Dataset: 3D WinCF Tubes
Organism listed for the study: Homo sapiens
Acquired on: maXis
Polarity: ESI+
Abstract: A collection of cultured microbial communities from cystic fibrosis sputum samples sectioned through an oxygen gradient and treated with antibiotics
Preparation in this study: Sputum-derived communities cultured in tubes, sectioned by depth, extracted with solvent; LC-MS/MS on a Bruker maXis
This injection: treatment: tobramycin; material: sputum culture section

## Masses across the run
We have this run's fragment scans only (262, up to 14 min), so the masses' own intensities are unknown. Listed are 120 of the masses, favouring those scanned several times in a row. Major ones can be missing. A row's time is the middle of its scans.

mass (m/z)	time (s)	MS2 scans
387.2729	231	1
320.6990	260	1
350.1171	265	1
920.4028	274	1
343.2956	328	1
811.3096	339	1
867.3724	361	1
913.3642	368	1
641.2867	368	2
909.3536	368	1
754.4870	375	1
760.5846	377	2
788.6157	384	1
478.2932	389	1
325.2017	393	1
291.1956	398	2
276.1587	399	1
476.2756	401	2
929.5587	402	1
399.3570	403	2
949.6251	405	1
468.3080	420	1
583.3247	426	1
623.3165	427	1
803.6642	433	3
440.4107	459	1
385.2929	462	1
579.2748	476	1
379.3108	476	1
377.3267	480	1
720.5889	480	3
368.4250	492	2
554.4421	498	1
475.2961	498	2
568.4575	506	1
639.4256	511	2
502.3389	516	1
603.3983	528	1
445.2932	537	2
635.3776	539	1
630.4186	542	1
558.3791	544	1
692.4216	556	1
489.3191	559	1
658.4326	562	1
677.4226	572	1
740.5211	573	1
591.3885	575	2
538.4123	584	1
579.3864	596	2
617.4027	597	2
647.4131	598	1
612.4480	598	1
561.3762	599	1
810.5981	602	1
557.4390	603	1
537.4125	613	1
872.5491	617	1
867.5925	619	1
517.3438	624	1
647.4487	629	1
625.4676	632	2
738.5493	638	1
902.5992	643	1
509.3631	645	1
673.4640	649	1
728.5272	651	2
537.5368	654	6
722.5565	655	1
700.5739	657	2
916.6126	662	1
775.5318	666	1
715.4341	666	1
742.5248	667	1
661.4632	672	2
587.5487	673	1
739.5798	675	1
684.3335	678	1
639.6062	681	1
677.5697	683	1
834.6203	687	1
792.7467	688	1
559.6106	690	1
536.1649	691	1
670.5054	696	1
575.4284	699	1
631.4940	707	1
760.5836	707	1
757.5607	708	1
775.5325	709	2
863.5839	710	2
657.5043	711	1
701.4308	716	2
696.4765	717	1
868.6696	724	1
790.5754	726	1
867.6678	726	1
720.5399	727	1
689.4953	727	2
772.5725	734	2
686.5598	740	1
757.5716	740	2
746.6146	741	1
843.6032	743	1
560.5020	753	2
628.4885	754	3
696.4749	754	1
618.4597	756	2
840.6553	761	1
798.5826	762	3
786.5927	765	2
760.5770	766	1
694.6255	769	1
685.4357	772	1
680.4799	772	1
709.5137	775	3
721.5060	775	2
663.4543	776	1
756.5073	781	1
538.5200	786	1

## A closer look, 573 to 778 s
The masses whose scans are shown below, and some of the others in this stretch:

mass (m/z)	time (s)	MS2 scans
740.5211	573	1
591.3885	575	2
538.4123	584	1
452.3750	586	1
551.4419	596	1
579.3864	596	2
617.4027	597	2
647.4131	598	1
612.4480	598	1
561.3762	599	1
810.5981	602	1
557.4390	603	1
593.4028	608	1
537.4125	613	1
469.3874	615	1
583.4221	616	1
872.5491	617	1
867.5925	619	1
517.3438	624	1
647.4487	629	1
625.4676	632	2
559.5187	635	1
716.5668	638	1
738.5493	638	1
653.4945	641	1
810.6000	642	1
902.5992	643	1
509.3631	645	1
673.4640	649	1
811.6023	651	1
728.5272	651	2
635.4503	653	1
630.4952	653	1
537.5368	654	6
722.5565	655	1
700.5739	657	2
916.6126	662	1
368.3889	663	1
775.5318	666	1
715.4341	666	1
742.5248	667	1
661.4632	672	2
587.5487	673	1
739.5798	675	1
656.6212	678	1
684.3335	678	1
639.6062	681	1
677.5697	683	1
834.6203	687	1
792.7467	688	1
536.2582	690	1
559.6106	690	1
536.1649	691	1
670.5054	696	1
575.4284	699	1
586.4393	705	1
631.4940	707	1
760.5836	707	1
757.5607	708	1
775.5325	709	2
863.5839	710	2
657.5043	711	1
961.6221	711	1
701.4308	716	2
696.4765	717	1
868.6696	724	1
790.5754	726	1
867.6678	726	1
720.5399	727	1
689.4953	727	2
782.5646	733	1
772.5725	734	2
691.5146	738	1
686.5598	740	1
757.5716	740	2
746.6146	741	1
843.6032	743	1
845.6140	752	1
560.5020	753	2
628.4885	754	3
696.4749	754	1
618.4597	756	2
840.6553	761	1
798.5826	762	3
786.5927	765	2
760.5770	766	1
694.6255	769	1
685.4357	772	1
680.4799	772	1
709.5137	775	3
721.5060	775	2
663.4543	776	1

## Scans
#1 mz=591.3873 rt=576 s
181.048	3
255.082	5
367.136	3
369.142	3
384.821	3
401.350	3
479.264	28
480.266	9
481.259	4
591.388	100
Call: Best ion formula, uncertain: C34H55O8+. (p = 0.58).
Fragment ions:
- 181.048: C9H9O4+
- 367.136: C18H23O8+
- 479.264: C26H39O8+ (loss of C8H16)
- 591.388: C34H55O8+ precursor

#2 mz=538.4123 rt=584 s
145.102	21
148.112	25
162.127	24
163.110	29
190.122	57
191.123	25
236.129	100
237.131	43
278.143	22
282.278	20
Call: Best ion formula, uncertain: C31H56NO6+. (p = 0.58).
Fragment ions:
- 145.102: C11H13+
- 148.112: C10H14N+
- 162.127: C11H16N+
- 163.110: C11H15O+
- 190.122: C12H16NO+
- 236.129: C13H18NO3+
- 282.278: C18H36NO+
Structure candidates for C31H55NO6 [M+H]+, most likely first:
- 14% Malyngamide E, CCCCCCCC(C)CC(CC=CCCC(=O)NC(COC)C(O)C1=CC(C)C(O)C(C)(C)C1=O)OC
- 9% CCCCCCCC(C)CC(CC=CCCC(=O)NCC(O)(COC)C1=CC(C)C(O)C(C)(C)C1=O)OC
- 77% none of these

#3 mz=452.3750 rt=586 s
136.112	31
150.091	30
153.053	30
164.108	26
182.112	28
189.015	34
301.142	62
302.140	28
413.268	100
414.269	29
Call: Low-mass fragments fit 136.112 C9H14N+.

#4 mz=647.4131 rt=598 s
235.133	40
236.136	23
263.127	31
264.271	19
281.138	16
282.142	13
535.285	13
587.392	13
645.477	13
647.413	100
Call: Precursor loses C2H4O2 to 587.392.

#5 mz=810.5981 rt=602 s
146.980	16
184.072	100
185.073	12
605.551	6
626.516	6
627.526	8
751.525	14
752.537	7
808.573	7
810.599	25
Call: Likely formula C46H84NO8P ([M+H]+, ion C46H85NO8P+). This scan alone may not settle the call. (p = 0.86).
Fragment ions:
- 184.072: C5H15NO4P+
- 605.551: C39H73O4+
- 751.525: C43H76O8P+ (loss of C3H9N)
- 810.599: C46H85NO8P+ precursor

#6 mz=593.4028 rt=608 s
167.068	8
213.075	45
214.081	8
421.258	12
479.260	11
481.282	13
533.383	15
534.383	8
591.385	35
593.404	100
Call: [M+Na]+ of C32H58O8; best candidate, uncertain: tris(2-ethylhexyl) 2-acetyloxypropane-1,2,3-tricarboxylate, CCCCC(CC)COC(=O)CC(CC(=O)OCC(CC)CCCC)(OC(C)=O)C(=O)OCC(CC)CCCC. (p = 0.56).
Fragment ions:
- 167.068: C7H12NaO3+
- 213.075: C10H13O5+
- 421.258: C22H38NaO6+ (loss of C10H20O2)
- 479.260: C24H40NaO8+ (loss of C8H18)
- 593.404: C32H58NaO8+ precursor
Structure candidates for C32H58O8 [M+Na]+, most likely first:
- 56% tris(2-ethylhexyl) 2-acetyloxypropane-1,2,3-tricarboxylate, CCCCC(CC)COC(=O)CC(CC(=O)OCC(CC)CCCC)(OC(C)=O)C(=O)OCC(CC)CCCC
- 6% CC(=O)OC(CC(=O)OCCCCCC(C)C)(CC(=O)OCCCCCC(C)C)C(=O)OCCCCCC(C)C
- 38% none of these

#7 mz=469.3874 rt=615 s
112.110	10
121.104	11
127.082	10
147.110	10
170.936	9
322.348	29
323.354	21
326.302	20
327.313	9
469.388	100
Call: Low-mass fragments fit 112.110 C7H14N+.

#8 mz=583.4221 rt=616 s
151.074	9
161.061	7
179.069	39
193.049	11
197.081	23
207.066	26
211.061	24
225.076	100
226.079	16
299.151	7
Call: Best ion formula, uncertain: C33H59O8+. Another ion of the same compound would help confirm this. (p = 0.61).
Fragment ions:
- 151.074: C9H11O2+
- 179.069: C10H11O3+
- 193.049: C10H9O4+
- 197.081: C10H13O4+
- 207.066: C11H11O4+
- 211.061: C10H11O5+
- 225.076: C11H13O5+

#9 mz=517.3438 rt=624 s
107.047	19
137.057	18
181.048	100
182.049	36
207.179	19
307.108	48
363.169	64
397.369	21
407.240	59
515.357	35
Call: Ion formula C31H50O4P+; adduct and structure open. This scan alone may not settle the call.

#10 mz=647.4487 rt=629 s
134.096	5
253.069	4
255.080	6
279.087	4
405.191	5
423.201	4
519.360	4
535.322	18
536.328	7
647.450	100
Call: Low-mass fragments fit 134.096 C9H12N+.

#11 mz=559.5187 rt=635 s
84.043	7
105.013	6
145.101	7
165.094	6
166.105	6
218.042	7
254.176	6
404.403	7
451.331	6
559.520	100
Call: Ion formula C34H68N2NaO2+; adduct and structure open. Another ion of the same compound would help confirm this.

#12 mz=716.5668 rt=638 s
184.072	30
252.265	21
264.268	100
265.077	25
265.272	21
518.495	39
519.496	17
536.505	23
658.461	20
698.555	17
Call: Precursor loses H2O to 698.555, C6H12O6 to 536.505.

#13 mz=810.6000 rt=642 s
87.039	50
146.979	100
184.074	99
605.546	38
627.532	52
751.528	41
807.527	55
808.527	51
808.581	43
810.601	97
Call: Best ion formula, uncertain: C46H85NO8P+. (p = 0.67).
Fragment ions:
- 605.546: C39H73O4+
- 627.532: C41H71O4+ (loss of C5H14NO4P)
- 751.528: C43H76O8P+ (loss of C3H9N)
- 810.601: C46H85NO8P+ precursor

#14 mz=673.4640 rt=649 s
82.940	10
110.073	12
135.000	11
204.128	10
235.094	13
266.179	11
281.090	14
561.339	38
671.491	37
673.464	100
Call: Best ion formula, uncertain: C40H65O8+. This scan alone may not settle the call.

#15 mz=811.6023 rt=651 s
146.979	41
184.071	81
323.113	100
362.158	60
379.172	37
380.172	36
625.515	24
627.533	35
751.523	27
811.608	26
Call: Best ion formula, uncertain: C45H84N2O8P+. This scan alone may not settle the call.

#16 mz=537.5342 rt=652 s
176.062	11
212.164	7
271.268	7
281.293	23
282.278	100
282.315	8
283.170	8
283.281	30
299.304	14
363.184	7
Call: Best ion formula, uncertain: C34H69N2O2+. (p = 0.58).
Fragment ions:
- 212.164: C12H22NO2+
- 281.293: C18H37N2+
- 282.278: C18H36NO+
- 282.315: C19H40N+
- 299.304: C18H39N2O+
Structure candidates for C34H68N2O2 [M+H]+, most likely first:
- 20% N-[2-(hexadecanoylamino)ethyl]hexadecanamide, CCCCCCCCCCCCCCCC(=O)NCCNC(=O)CCCCCCCCCCCCCCC
- 80% none of these

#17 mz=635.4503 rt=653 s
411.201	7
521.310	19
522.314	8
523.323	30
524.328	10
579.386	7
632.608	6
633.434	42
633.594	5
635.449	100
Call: Best ion formula, uncertain: C35H64NaO8+. Another ion of the same compound would help confirm this. (p = 0.65).
Fragment ions:
- 411.201: C19H32NaO8+
- 521.310: C27H46NaO8+ (loss of C8H18)
- 523.323: C27H48NaO8+ (loss of C8H16)
- 579.386: C31H56NaO8+ (loss of C4H8)
- 635.449: C35H64NaO8+ precursor

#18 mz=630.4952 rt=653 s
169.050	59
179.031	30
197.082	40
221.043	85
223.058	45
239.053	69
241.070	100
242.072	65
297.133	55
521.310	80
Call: Best ion formula, uncertain: C35H68NO8+. (p = 0.53).
Fragment ions:
- 169.050: C8H9O4+
- 197.082: C10H13O4+
- 221.043: C11H9O5+
- 223.058: C11H11O5+
- 239.053: C11H11O6+
- 241.070: C11H13O6+
- 297.133: C15H21O6+

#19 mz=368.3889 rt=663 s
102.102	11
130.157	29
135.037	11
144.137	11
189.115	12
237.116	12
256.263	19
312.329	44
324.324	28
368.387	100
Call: Best ion formula, uncertain: C24H50NO+. This scan alone may not settle the call.

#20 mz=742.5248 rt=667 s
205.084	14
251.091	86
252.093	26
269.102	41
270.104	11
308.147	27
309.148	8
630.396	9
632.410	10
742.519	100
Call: Tentative formulas, best first: C44H72NO8+, score 0.35.

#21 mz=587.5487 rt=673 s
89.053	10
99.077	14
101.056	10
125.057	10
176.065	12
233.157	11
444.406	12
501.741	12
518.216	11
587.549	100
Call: Ion formula C36H72N2NaO2+; adduct and structure open. Another ion of the same compound would help confirm this.

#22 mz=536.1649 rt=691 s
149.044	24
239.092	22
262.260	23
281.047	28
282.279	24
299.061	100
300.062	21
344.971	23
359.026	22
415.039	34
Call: Reads as siloxane background ion. This scan alone may not settle the call. (p = 0.93)

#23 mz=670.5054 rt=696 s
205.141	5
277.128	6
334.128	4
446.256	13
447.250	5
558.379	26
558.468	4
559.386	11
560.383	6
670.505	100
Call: Tentative formulas, best first: C41H68NO6+, score 0.34.

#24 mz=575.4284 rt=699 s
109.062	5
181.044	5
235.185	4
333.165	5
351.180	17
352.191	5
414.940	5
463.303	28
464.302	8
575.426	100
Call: Best ion formula, uncertain: C33H60NaO6+.

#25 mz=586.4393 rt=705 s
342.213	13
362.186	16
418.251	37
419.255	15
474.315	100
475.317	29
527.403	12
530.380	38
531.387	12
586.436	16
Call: Best ion formula, uncertain: C38H56N3O2+. This scan alone may not settle the call.

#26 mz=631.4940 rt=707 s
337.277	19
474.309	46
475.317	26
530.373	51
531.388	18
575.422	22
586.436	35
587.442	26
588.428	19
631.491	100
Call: Best ion formula, uncertain: C39H67O6+. This scan alone may not settle the call. Much of the strong signal is not assigned to this ion.

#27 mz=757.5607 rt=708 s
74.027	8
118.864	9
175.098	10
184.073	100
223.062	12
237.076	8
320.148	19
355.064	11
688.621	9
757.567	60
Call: Best ion formula, uncertain: C42H79NO8P+. The selected precursor is its M+1 isotope peak. (p = 0.55)

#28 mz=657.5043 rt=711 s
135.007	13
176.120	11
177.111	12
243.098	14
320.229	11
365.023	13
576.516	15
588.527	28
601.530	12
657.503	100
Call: Best ion formula, uncertain: C39H70NaO6+. Another ion of the same compound would help confirm this.

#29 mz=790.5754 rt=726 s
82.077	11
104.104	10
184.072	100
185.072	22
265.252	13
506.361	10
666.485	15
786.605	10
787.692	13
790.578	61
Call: A weak lead: PC O-38:6;O, C46H82NO8P, [M+H-H2O]+. This scan alone may not settle the call. (p = 0.66).
Fragment ions:
- 184.072: C5H15NO4P+
- 265.252: C18H33O+
- 506.361: C26H53NO6P+
- 666.485: C38H69NO6P+ (loss of C8H12O)
- 790.578: C46H81NO7P+ precursor

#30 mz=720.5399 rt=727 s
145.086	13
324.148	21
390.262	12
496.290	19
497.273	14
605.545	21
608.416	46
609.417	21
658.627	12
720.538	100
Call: Not annotated.

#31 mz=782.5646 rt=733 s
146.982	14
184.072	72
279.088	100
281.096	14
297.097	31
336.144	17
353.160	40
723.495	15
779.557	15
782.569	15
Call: A weak lead: PC 36:4, C44H80NO8P, [M+H]+. (p = 0.58).
Fragment ions:
- 184.072: C5H15NO4P+
- 281.096: C21H13O+
- 723.495: C41H72O8P+ (loss of C3H9N)
- 782.569: C44H81NO8P+ precursor

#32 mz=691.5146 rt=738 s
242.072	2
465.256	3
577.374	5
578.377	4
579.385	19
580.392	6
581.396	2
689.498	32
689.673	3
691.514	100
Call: Best ion formula, uncertain: C39H72NaO8+. Another ion of the same compound would help confirm this.

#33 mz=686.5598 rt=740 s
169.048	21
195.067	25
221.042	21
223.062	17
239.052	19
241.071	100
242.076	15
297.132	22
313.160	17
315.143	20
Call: Best ion formula, uncertain: C39H76NO8+. This scan alone may not settle the call. (p = 0.75).
Fragment ions:
- 169.048: C8H9O4+
- 221.042: C11H9O5+
- 241.071: C11H13O6+
- 297.132: C15H21O6+
- 315.143: C15H23O7+

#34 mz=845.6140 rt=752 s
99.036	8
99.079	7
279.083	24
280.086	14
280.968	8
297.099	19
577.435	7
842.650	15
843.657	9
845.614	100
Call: Best ion formula, uncertain: C48H86NaO10+. Another ion of the same compound would help confirm this.

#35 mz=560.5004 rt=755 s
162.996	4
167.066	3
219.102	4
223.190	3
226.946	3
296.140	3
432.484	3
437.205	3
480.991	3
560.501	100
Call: Ion formula C34H67NNaO3+; adduct and structure open. Another ion of the same compound would help confirm this.

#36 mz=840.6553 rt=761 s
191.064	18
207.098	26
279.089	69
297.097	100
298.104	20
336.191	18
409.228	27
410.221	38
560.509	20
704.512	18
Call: Best ion formula, uncertain: C48H90NO10+. This scan alone may not settle the call. (p = 0.79).
Fragment ions:
- 297.097: C14H17O7+

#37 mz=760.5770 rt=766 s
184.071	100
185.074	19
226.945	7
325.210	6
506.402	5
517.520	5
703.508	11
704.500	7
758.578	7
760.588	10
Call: A weak lead: PC 34:1, C42H82NO8P, [M+H]+. This scan alone may not settle the call. (p = 0.67)

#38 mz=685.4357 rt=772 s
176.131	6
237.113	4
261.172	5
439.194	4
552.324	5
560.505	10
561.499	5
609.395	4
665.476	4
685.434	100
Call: Ion formula C42H63NaO4P+; adduct and structure open. Another ion of the same compound would help confirm this.

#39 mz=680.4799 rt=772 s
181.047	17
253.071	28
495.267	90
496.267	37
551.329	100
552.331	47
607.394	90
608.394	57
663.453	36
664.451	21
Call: Best ion formula, uncertain: C42H67NO4P+. (p = 0.86).
Fragment ions:
- 495.267: C30H40O4P+ (loss of C12H27N)
- 551.329: C34H48O4P+ (loss of C8H19N)
- 607.394: C38H56O4P+ (loss of C4H11N)
- 663.453: C42H64O4P+ (loss of NH3)
- 664.451: C41H63NO4P+ (loss of CH4)

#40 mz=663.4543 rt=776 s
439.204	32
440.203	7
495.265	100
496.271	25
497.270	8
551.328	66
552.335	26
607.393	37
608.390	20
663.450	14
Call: Tentative: Tris(2,4-di-tert-butylphenyl)phosphate (C42H63O4P, [M+H]+), CC(C)(C)c1ccc(OP(=O)(Oc2ccc(C(C)(C)C)cc2C(C)(C)C)Oc2ccc(C(C)(C)C)cc2C(C)(C)C)c(C(C)(C)C)c1, or a close isomer.
Fragment ions:
- 439.204: C26H32O4P+
- 495.265: C30H40O4P+ (loss of C12H24)
- 551.328: C34H48O4P+ (loss of C8H16)
- 607.393: C38H56O4P+ (loss of C4H8)
- 663.450: C42H64O4P+ precursor

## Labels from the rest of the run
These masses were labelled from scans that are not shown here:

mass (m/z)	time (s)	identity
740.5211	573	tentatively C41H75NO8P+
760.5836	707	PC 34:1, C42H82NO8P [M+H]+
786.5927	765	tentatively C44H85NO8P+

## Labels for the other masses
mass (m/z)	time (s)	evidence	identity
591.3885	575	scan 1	tentatively C34H55O8+
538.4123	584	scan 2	tentatively C31H56NO6+
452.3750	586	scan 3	no label
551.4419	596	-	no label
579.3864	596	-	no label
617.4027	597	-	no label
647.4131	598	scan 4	no label
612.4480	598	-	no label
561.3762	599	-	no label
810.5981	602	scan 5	probably C46H84NO8P [M+H]+
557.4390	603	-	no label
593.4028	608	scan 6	tentatively tris(2-ethylhexyl) 2-acetyloxypropane-1,2,3-tricarboxylate, C32H58O8 [M+Na]+, usually a lab contaminant
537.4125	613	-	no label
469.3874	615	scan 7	no label
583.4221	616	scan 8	tentatively C33H59O8+
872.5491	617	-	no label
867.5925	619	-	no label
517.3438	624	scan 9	probably C31H50O4P+
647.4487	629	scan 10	no label
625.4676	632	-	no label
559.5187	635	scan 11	probably C34H68N2NaO2+
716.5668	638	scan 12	no label
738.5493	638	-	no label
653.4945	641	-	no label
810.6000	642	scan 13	tentatively C46H85NO8P+
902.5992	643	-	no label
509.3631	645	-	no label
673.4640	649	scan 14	tentatively C40H65O8+
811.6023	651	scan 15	tentatively C45H84N2O8P+
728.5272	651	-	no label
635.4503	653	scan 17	tentatively C35H64NaO8+
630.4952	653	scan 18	tentatively C35H68NO8+
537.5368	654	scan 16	tentatively C34H69N2O2+
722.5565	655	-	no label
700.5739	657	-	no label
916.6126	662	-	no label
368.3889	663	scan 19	tentatively C24H50NO+
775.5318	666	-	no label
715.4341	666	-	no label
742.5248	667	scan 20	no label
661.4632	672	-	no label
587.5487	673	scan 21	probably C36H72N2NaO2+
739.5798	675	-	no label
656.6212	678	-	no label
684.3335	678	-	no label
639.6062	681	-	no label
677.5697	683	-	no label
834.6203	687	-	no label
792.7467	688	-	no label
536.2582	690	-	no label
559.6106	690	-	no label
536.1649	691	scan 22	probably a siloxane background ion
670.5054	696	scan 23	no label
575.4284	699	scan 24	tentatively C33H60NaO6+
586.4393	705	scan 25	tentatively C38H56N3O2+
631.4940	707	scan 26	tentatively C39H67O6+ (the spectrum may be mixed)
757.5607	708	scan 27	perhaps an isotope peak of C42H79NO8P+
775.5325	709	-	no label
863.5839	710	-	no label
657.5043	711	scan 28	tentatively C39H70NaO6+
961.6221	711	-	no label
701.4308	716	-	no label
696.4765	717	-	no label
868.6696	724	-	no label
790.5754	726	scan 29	tentatively PC O-38:6;O, C46H82NO8P [M+H-H2O]+
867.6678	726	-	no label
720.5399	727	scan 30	no label
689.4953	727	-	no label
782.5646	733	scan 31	tentatively PC 36:4, C44H80NO8P [M+H]+
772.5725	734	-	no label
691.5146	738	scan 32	tentatively C39H72NaO8+
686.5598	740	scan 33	tentatively C39H76NO8+
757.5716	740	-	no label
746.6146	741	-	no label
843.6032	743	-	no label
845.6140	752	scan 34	tentatively C48H86NaO10+
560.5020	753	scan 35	probably C34H67NNaO3+
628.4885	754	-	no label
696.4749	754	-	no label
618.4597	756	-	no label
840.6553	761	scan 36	tentatively C48H90NO10+
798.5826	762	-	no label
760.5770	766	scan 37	tentatively PC 34:1, C42H82NO8P [M+H]+
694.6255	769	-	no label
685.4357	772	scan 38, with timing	probably [M+Na]+ of the molecule that gives 663.4543 (tentatively Tris(2,4-di-tert-butylphenyl)phosphate or an isomer), usually a lab contaminant
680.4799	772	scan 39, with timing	probably [M+NH4]+ of the molecule that gives 663.4543 (tentatively Tris(2,4-di-tert-butylphenyl)phosphate or an isomer), usually a lab contaminant
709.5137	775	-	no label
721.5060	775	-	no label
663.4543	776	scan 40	tentatively Tris(2,4-di-tert-butylphenyl)phosphate or an isomer, C42H63O4P [M+H]+, usually a lab contaminant

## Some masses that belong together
- At 776 s, 3 masses probably come from one molecule, tentatively Tris(2,4-di-tert-butylphenyl)phosphate or an isomer (C42H63O4P), usually a lab contaminant: 663.4543 [M+H]+, 685.4357 [M+Na]+ and 680.4799 [M+NH4]+.